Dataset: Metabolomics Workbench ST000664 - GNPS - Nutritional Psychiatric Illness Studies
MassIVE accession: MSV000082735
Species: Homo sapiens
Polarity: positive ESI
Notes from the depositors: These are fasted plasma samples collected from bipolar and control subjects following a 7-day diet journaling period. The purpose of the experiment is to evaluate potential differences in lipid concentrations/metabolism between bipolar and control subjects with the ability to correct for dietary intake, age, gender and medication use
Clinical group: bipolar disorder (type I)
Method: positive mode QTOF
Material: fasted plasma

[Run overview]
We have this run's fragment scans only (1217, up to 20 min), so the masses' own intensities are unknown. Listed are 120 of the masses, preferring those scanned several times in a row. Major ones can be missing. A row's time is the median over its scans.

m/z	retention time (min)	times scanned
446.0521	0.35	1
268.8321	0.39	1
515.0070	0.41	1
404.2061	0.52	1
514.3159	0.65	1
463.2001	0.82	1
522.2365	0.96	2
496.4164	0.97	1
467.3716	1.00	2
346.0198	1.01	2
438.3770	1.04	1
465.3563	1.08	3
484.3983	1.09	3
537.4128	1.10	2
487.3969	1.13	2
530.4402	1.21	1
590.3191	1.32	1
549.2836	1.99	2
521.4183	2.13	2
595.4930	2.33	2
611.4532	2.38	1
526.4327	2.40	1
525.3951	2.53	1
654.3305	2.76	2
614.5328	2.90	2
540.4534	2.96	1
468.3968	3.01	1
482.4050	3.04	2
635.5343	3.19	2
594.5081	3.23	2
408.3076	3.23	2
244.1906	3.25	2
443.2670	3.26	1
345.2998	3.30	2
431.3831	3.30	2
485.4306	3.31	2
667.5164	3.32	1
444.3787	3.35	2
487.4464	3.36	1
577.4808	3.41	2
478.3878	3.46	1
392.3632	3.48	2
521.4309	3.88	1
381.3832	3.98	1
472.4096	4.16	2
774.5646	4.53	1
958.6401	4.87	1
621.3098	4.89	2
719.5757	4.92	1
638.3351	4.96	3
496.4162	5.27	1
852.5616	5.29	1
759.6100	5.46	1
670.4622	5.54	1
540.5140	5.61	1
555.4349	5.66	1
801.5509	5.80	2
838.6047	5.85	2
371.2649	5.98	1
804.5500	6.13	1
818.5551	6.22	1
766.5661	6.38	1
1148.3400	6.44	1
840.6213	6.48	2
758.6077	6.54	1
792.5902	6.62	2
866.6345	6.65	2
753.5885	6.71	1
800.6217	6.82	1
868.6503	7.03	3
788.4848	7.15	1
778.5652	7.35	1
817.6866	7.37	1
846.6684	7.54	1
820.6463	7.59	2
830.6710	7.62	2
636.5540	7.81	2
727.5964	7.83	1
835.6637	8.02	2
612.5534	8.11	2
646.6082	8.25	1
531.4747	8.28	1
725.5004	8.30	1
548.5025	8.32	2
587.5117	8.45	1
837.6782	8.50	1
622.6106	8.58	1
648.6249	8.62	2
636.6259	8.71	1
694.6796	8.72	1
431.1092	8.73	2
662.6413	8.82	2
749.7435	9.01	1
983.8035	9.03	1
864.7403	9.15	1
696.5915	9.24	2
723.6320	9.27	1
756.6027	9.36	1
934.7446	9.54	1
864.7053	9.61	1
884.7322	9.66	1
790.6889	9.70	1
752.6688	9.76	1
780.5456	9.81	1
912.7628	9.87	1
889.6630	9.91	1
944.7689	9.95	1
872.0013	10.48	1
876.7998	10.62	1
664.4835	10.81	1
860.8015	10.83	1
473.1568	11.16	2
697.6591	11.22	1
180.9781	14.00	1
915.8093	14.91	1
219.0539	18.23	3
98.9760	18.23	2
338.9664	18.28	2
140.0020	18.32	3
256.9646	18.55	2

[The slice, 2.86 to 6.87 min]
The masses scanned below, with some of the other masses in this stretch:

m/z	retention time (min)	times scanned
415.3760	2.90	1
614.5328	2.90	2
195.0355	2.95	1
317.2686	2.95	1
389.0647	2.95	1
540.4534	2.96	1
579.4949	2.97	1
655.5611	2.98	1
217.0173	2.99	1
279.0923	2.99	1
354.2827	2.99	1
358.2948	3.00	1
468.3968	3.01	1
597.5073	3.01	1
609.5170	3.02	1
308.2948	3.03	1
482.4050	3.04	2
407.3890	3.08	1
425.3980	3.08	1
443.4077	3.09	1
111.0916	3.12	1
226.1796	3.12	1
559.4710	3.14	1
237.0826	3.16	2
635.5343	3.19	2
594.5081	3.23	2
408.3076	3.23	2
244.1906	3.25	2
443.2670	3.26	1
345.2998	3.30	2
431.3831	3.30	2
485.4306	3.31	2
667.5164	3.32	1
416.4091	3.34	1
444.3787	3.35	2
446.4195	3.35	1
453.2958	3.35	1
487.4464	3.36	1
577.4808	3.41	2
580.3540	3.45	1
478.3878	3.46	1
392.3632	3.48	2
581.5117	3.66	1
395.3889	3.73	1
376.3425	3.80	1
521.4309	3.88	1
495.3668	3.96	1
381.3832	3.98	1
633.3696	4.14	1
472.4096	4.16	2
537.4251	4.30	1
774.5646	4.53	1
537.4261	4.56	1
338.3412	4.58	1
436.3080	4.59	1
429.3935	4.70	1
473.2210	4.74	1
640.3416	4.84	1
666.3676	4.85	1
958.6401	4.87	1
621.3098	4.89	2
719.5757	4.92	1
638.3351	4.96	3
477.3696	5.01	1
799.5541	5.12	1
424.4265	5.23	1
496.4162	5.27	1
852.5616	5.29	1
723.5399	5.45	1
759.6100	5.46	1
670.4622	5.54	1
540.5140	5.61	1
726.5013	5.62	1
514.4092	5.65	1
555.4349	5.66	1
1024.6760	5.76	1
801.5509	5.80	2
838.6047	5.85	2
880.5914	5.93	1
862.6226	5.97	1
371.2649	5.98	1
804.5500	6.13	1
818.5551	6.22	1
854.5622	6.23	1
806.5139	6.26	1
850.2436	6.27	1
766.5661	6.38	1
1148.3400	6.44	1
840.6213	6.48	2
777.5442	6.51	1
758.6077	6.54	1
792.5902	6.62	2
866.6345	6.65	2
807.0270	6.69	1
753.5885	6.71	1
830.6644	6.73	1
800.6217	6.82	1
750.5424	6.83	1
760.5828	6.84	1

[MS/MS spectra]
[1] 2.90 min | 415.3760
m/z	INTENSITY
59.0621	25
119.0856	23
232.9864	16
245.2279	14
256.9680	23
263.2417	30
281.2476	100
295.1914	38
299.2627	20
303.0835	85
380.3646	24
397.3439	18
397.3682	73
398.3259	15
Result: Best ion formula, uncertain: C25H51O4+.

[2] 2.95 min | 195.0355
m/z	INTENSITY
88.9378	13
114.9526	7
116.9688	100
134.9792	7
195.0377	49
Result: Likely inorganic or metal-containing ion. (p = 0.80)

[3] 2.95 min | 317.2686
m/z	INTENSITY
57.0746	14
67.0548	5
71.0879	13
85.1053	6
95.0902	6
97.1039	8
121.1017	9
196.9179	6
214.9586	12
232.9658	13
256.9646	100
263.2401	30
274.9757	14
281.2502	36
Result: Best ion formula, uncertain: C18H37O4+. Some main peaks are unassigned, so the spectrum may be mixed.

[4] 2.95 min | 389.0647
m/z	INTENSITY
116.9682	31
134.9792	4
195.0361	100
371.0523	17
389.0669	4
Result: Possibly a dimer of the ion at 195.0361.

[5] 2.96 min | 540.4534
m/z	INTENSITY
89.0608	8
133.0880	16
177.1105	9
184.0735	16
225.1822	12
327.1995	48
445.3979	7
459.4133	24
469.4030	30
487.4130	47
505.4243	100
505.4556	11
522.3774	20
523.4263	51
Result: Losses from the precursor: NH3 to 523.4263. By mass alone: 89.0608 C4H9O2+.

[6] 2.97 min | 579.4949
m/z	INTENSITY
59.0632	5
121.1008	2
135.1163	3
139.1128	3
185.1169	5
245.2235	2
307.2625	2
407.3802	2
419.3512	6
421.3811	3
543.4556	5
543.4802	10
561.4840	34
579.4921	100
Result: Losses from the precursor: H2O to 561.4840. By mass alone: 139.1128 C9H15O+.

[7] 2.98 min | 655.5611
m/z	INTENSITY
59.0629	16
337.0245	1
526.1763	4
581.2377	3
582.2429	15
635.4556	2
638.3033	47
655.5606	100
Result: The ion is C38H75N2O6+. Another ion of the same compound would help confirm this.

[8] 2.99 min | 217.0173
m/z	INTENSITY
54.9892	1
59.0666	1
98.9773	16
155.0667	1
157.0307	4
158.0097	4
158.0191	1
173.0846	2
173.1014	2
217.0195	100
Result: Likely iron adduct ion: FeC10H11NO+. (p = 0.55)

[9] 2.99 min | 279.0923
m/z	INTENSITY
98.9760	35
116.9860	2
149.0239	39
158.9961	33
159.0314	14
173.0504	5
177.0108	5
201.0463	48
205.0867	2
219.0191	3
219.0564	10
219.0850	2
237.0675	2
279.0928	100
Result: Triphenylphosphine oxide, O=P(c1ccccc1)(c1ccccc1)c1ccccc1 or a close isomer (C18H15OP, [M+H]+).

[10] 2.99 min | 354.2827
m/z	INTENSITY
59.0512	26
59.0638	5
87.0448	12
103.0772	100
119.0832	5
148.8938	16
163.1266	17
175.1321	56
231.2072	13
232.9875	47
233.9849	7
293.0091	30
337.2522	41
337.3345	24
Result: Best ion formula, uncertain: C17H40NO6+. This scan alone may not settle the call.

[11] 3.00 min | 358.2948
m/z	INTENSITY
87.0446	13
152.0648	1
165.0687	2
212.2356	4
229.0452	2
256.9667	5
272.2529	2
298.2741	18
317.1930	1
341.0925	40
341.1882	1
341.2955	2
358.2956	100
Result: Best ion formula, uncertain: C20H40NO4+.

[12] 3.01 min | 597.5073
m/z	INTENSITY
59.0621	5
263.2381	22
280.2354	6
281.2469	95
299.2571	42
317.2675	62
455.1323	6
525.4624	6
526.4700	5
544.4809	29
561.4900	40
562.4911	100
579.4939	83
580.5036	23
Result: Best ion formula, uncertain: C36H69O6+. (p = 0.64).
Annotated peaks: 263.2381: C18H31O+ | 281.2469: C18H33O2+ | 299.2571: C18H35O3+ | 317.2675: C18H37O4+ | 561.4900: C36H65O4+ loss of 2 H2O

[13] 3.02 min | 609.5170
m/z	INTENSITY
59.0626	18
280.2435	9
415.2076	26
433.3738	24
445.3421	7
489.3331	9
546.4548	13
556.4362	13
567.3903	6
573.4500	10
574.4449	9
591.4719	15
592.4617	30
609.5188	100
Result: Best ion formula, uncertain: C36H69N2O5+. Another ion of the same compound would help confirm this.

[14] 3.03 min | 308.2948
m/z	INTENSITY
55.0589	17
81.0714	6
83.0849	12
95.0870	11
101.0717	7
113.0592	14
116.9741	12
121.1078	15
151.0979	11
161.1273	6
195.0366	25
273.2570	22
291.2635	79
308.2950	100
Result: Best ion formula, uncertain: C20H38NO+. Some main peaks are unassigned, so the spectrum may be mixed.

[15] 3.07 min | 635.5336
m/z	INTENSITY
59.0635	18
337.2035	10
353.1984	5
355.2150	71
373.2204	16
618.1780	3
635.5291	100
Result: Best ion formula, uncertain: C38H71N2O5+. Another ion of the same compound would help confirm this.

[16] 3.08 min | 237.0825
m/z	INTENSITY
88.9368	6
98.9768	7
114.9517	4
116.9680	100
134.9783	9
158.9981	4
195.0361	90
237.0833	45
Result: Likely inorganic or metal-containing ion. (p = 0.93)

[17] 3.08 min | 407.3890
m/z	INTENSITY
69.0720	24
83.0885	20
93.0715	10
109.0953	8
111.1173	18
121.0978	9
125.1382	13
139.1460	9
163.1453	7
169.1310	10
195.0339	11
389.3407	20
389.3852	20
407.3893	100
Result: Best ion formula, uncertain: C27H51O2+. Possibly formed in the source.

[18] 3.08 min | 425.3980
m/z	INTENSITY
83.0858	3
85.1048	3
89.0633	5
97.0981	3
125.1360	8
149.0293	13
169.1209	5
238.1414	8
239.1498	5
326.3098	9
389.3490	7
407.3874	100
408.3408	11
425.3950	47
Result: Best ion formula, uncertain: C27H53O3+. (p = 0.66).
Structure candidates for C27H52O3 [M+H]+, most likely first: 14-oxoheptacosanoic acid, CCCCCCCCCCCCCC(=O)CCCCCCCCCCCCC(=O)O 0.10 | CCCCCC(C)(O)CCCC(C)CCCC(CO)OC1C(CC)C=CC(C)C1C 0.08 | 10-oxoheptacosanoic acid, CCCCCCCCCCCCCCCCCC(=O)CCCCCCCCC(=O)O 0.05 | something else 0.77
Annotated peaks: 407.3874: C27H51O2+ loss of H2O | 425.3950: C27H53O3+ precursor

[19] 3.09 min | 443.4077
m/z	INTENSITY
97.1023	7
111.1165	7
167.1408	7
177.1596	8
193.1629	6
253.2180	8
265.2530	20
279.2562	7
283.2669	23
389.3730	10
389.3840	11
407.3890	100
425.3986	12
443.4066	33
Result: Best ion formula, uncertain: C27H55O4+. (p = 0.80).
Structure candidates for C27H54O4 [M+H]+, most likely first: 2,27-dihydroxyheptacosanoic acid, O=C(O)C(O)CCCCCCCCCCCCCCCCCCCCCCCCCO 0.04 | 10,13-dihydroxyheptacosanoic acid, CCCCCCCCCCCCCCC(O)CCC(O)CCCCCCCCC(=O)O 0.03 | something else 0.93
Annotated peaks: 97.1023: C7H13+ | 111.1165: C8H15+ | 407.3890: C27H51O2+ loss of 2 H2O | 425.3986: C27H53O3+ loss of H2O | 443.4066: C27H55O4+ precursor

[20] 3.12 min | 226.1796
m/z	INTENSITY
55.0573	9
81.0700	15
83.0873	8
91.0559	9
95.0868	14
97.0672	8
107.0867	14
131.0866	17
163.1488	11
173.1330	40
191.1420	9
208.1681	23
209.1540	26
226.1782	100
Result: Losses from the precursor: NH3 to 209.1540. By mass alone: 163.1488 C12H19+, 107.0867 C8H11+, 95.0868 C7H11+, 81.0700 C6H9+.

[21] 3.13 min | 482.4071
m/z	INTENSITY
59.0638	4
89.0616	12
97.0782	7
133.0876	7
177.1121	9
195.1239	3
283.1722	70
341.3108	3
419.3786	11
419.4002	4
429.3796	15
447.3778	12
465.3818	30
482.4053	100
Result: Best ion formula, uncertain: C25H56NO7+. This scan alone may not settle the call.

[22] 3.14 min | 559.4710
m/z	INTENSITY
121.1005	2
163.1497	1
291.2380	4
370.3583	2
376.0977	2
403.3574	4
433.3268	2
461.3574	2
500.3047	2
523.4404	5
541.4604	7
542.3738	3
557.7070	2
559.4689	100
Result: Best ion formula, uncertain: C36H63O4+. Another ion of the same compound would help confirm this.

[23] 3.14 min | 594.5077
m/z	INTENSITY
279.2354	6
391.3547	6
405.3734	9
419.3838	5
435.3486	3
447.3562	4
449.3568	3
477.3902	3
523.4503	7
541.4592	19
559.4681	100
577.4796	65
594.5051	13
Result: Best ion formula, uncertain: C36H68NO5+. Another ion of the same compound would help confirm this.

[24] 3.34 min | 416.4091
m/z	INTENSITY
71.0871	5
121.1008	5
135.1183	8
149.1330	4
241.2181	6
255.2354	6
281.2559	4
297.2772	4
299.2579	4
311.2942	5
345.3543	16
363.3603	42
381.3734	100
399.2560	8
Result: Ion C25H54NO3+, likely [M+NH4]+ of C25H50O3; structure open. (p = 0.96).
Structure candidates for C25H50O3 [M+NH4]+, most likely first: 17-hydroxypentacosanoic acid, CCCCCCCCC(O)CCCCCCCCCCCCCCCC(=O)O 0.07 | 13-hydroxypentacosanoic acid, CCCCCCCCCCCCC(O)CCCCCCCCCCCC(=O)O (in silico) 0.07 | 16-hydroxypentacosanoic acid, CCCCCCCCCC(O)CCCCCCCCCCCCCCC(=O)O 0.06 | 18-hydroxypentacosanoic acid, CCCCCCCC(O)CCCCCCCCCCCCCCCCC(=O)O 0.05 | 15-Hydroxy-pentacosanoic acid, CCCCCCCCCCC(O)CCCCCCCCCCCCCC(=O)O 0.05 | something else 0.70
Annotated peaks: 121.1008: C9H13+ | 135.1183: C10H15+ | 149.1330: C11H17+ | 345.3543: C25H45+ | 363.3603: C25H47O+ loss of 2 H2O + NH3 | 381.3734: C25H49O2+ loss of H2O + NH3

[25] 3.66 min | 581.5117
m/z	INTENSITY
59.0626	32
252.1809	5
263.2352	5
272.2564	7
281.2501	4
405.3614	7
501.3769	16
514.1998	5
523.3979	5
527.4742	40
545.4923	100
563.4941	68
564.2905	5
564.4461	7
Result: Best ion formula, uncertain: C36H69O5+.

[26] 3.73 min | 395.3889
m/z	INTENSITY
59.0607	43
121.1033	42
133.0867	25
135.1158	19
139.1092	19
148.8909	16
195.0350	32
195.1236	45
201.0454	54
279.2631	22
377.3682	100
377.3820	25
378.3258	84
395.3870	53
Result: Best ion formula, uncertain: C26H51O2+. This scan alone may not settle the call.

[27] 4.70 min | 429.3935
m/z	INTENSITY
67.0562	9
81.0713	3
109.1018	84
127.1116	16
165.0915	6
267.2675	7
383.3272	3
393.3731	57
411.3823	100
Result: Ion C26H53O4+, likely [M+H]+ of C26H52O4; structure open. (p = 1.00). Class: Fatty Acyls.
Annotated peaks: 109.1018: C8H13+ | 127.1116: C8H15O+ | 267.2675: C18H35O+ loss of C8H18O3 | 393.3731: C26H49O2+ loss of 2 H2O | 411.3823: C26H51O3+ loss of H2O

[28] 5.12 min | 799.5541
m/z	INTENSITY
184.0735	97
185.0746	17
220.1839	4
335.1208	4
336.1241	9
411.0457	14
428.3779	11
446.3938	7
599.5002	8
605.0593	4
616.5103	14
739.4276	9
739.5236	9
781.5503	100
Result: Best ion formula, uncertain: C43H80N2O9P+. (p = 0.56).
Annotated peaks: 184.0735: C5H15NO4P+ | 336.1241: C20H18NO4+ | 739.5236: C42H76O8P+ loss of CH4N2O | 781.5503: C43H78N2O8P+ loss of H2O

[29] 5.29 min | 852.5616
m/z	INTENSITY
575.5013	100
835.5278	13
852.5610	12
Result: Ion C43H83NO13P+, likely [M+NH4]+ of C43H79O13P; structure open. (p = 0.97).
Annotated peaks: 575.5013: C37H67O4+ | 835.5278: C43H80O13P+ loss of NH3 | 852.5610: C43H83NO13P+ precursor

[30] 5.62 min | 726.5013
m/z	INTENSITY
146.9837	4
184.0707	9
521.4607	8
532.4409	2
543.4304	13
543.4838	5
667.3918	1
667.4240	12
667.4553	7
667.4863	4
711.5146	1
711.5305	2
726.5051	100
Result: Lipid PC 30:1 (C38H74NO8P, [M+Na]+); chains and positions are not fixed. (p = 0.92).
Annotated peaks: 146.9837: C4H4O4P+ | 532.4409: C33H58NO4+ | 726.5051: C38H74NNaO8P+ precursor

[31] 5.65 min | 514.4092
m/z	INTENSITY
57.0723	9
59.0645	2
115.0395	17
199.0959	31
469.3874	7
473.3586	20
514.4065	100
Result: Losses from the precursor: CH3NO to 469.3874. By mass alone: 115.0395 C5H7O3+.

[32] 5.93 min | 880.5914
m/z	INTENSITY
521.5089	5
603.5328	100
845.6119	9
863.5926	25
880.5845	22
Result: The ion is C45H87NO13P+. (p = 0.99). Class: Glycerophospholipids.
Annotated peaks: 603.5328: C39H71O4+ | 880.5845: C45H87NO13P+ precursor

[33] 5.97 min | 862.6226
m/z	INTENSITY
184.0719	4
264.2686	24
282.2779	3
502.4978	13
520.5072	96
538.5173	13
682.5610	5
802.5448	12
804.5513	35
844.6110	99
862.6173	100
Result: C46H88NO13+ fits the precursor's mass; [M+H]+ of C46H87NO13. Structure not assigned.
Annotated peaks: 264.2686: C18H34N+ | 502.4978: C34H64NO+ | 520.5072: C34H66NO2+ | 538.5173: C34H68NO3+ | 682.5610: C40H76NO7+ loss of C6H12O6 | 804.5513: C42H78NO13+ loss of C4H10 | 844.6110: C46H86NO12+ loss of H2O | 862.6173: C46H88NO13+ precursor

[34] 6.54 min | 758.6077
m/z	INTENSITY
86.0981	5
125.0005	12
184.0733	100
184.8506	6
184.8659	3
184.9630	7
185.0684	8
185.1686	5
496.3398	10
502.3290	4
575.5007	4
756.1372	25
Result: Best ion formula, uncertain: C42H85N3O6P+. (p = 0.81).
Annotated peaks: 125.0005: C2H6O4P+ | 185.0684: C4H14N2O4P+ | 502.3290: C26H49NO6P+

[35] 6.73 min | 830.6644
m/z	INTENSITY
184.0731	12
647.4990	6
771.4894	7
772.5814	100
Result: Lipid PC 39:1 (C47H92NO8P, [M+H]+); chains and positions are not fixed. (p = 0.95).
Annotated peaks: 184.0731: C5H15NO4P+ | 647.4990: C36H72O7P+ loss of C11H21NO | 772.5814: C43H83NO8P+ loss of C4H10

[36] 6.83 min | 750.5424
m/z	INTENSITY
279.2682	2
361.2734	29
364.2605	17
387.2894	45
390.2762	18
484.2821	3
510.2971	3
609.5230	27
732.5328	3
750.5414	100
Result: Ion C43H77NO7P+, likely [M+H]+ of C43H76NO7P; structure open. (p = 0.99). Class: Glycerophospholipids.
Annotated peaks: 361.2734: C23H37O3+ | 364.2605: C18H39NO4P+ | 387.2894: C25H39O3+ | 390.2762: C20H41NO4P+ | 484.2821: C25H43NO6P+ | 510.2971: C27H45NO6P+ | 732.5328: C43H75NO6P+ loss of H2O | 750.5414: C43H77NO7P+ precursor

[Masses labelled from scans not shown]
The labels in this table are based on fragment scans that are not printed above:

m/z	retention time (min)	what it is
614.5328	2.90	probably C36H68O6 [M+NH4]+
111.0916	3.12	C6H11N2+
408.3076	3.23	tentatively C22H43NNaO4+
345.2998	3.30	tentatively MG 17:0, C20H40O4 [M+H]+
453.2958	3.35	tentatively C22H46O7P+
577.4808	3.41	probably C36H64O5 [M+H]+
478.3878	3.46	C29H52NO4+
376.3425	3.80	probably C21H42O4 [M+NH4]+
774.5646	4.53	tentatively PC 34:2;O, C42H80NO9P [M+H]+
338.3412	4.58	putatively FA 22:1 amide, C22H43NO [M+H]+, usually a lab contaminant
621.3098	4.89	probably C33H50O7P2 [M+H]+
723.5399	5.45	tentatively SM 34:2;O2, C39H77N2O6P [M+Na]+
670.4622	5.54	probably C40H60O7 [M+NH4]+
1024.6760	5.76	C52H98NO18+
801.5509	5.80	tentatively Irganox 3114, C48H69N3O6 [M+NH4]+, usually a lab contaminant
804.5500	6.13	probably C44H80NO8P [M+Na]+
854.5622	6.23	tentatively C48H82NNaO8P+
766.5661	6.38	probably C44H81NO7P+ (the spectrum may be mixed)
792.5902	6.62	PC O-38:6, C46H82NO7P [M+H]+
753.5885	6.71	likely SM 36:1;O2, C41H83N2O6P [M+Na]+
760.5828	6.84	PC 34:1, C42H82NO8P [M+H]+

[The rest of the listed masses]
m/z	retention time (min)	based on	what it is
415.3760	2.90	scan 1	tentatively C25H51O4+
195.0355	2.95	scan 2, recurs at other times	probably an inorganic or metal-containing ion (perhaps background, or a peak's tail)
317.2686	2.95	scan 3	tentatively C18H37O4+ (the spectrum may be mixed)
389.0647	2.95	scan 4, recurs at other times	no label (perhaps background, or a peak's tail)
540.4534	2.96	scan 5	no label
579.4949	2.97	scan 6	no label
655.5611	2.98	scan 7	probably C38H75N2O6+
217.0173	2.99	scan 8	probably an iron adduct ion
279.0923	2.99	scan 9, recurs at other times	likely Triphenylphosphine oxide or an isomer, C18H15OP [M+H]+, usually a lab contaminant (perhaps background, or a peak's tail)
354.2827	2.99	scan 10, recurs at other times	tentatively C17H40NO6+ (perhaps background, or a peak's tail)
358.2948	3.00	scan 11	tentatively C20H40NO4+
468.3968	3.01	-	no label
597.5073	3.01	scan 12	tentatively C36H69O6+
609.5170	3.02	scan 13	tentatively C36H69N2O5+
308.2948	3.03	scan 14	tentatively C20H38NO+ (the spectrum may be mixed)
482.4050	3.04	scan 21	tentatively C25H56NO7+
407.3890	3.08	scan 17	tentatively C27H51O2+
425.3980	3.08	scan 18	tentatively C27H53O3+
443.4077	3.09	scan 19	tentatively C27H55O4+
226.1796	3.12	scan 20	no label
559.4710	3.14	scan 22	tentatively C36H63O4+
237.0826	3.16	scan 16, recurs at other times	probably an inorganic or metal-containing ion (perhaps background, or a peak's tail)
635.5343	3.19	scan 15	tentatively C38H71N2O5+
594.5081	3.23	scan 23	tentatively C36H68NO5+
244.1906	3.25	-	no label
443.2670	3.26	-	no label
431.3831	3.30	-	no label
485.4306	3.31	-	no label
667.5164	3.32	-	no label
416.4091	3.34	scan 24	probably C25H50O3 [M+NH4]+
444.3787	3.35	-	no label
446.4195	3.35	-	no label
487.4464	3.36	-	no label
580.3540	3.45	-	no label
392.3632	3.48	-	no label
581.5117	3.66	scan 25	tentatively C36H69O5+
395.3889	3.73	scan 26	tentatively C26H51O2+
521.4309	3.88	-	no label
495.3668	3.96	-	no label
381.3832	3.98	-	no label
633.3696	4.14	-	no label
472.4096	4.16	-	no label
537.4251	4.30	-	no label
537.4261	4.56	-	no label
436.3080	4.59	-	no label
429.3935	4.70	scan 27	probably C26H52O4 [M+H]+
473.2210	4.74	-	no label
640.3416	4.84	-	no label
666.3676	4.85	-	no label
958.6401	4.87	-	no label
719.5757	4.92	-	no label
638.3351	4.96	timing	probably [M+NH4]+ of the molecule that gives 621.3098 (C33H50O7P2)
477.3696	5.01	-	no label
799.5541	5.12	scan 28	tentatively C43H80N2O9P+
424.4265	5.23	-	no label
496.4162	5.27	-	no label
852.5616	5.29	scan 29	probably C43H79O13P [M+NH4]+
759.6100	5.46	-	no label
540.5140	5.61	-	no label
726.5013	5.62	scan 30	PC 30:1, C38H74NO8P [M+Na]+
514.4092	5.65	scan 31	no label
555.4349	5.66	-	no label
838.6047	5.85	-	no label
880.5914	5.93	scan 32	C45H87NO13P+
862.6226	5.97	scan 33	probably C46H87NO13 [M+H]+
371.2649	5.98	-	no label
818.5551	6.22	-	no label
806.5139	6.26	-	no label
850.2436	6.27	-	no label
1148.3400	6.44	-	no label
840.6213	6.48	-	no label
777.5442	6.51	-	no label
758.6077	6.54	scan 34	tentatively C42H85N3O6P+
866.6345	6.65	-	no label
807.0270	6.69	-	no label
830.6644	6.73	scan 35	PC 39:1, C47H92NO8P [M+H]+
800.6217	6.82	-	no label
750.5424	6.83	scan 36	probably C43H76NO7P [M+H]+

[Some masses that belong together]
- At 4.89 min, 2 masses probably come from one molecule, C33H50O7P2: 621.3098 [M+H]+ and 638.3351 [M+NH4]+.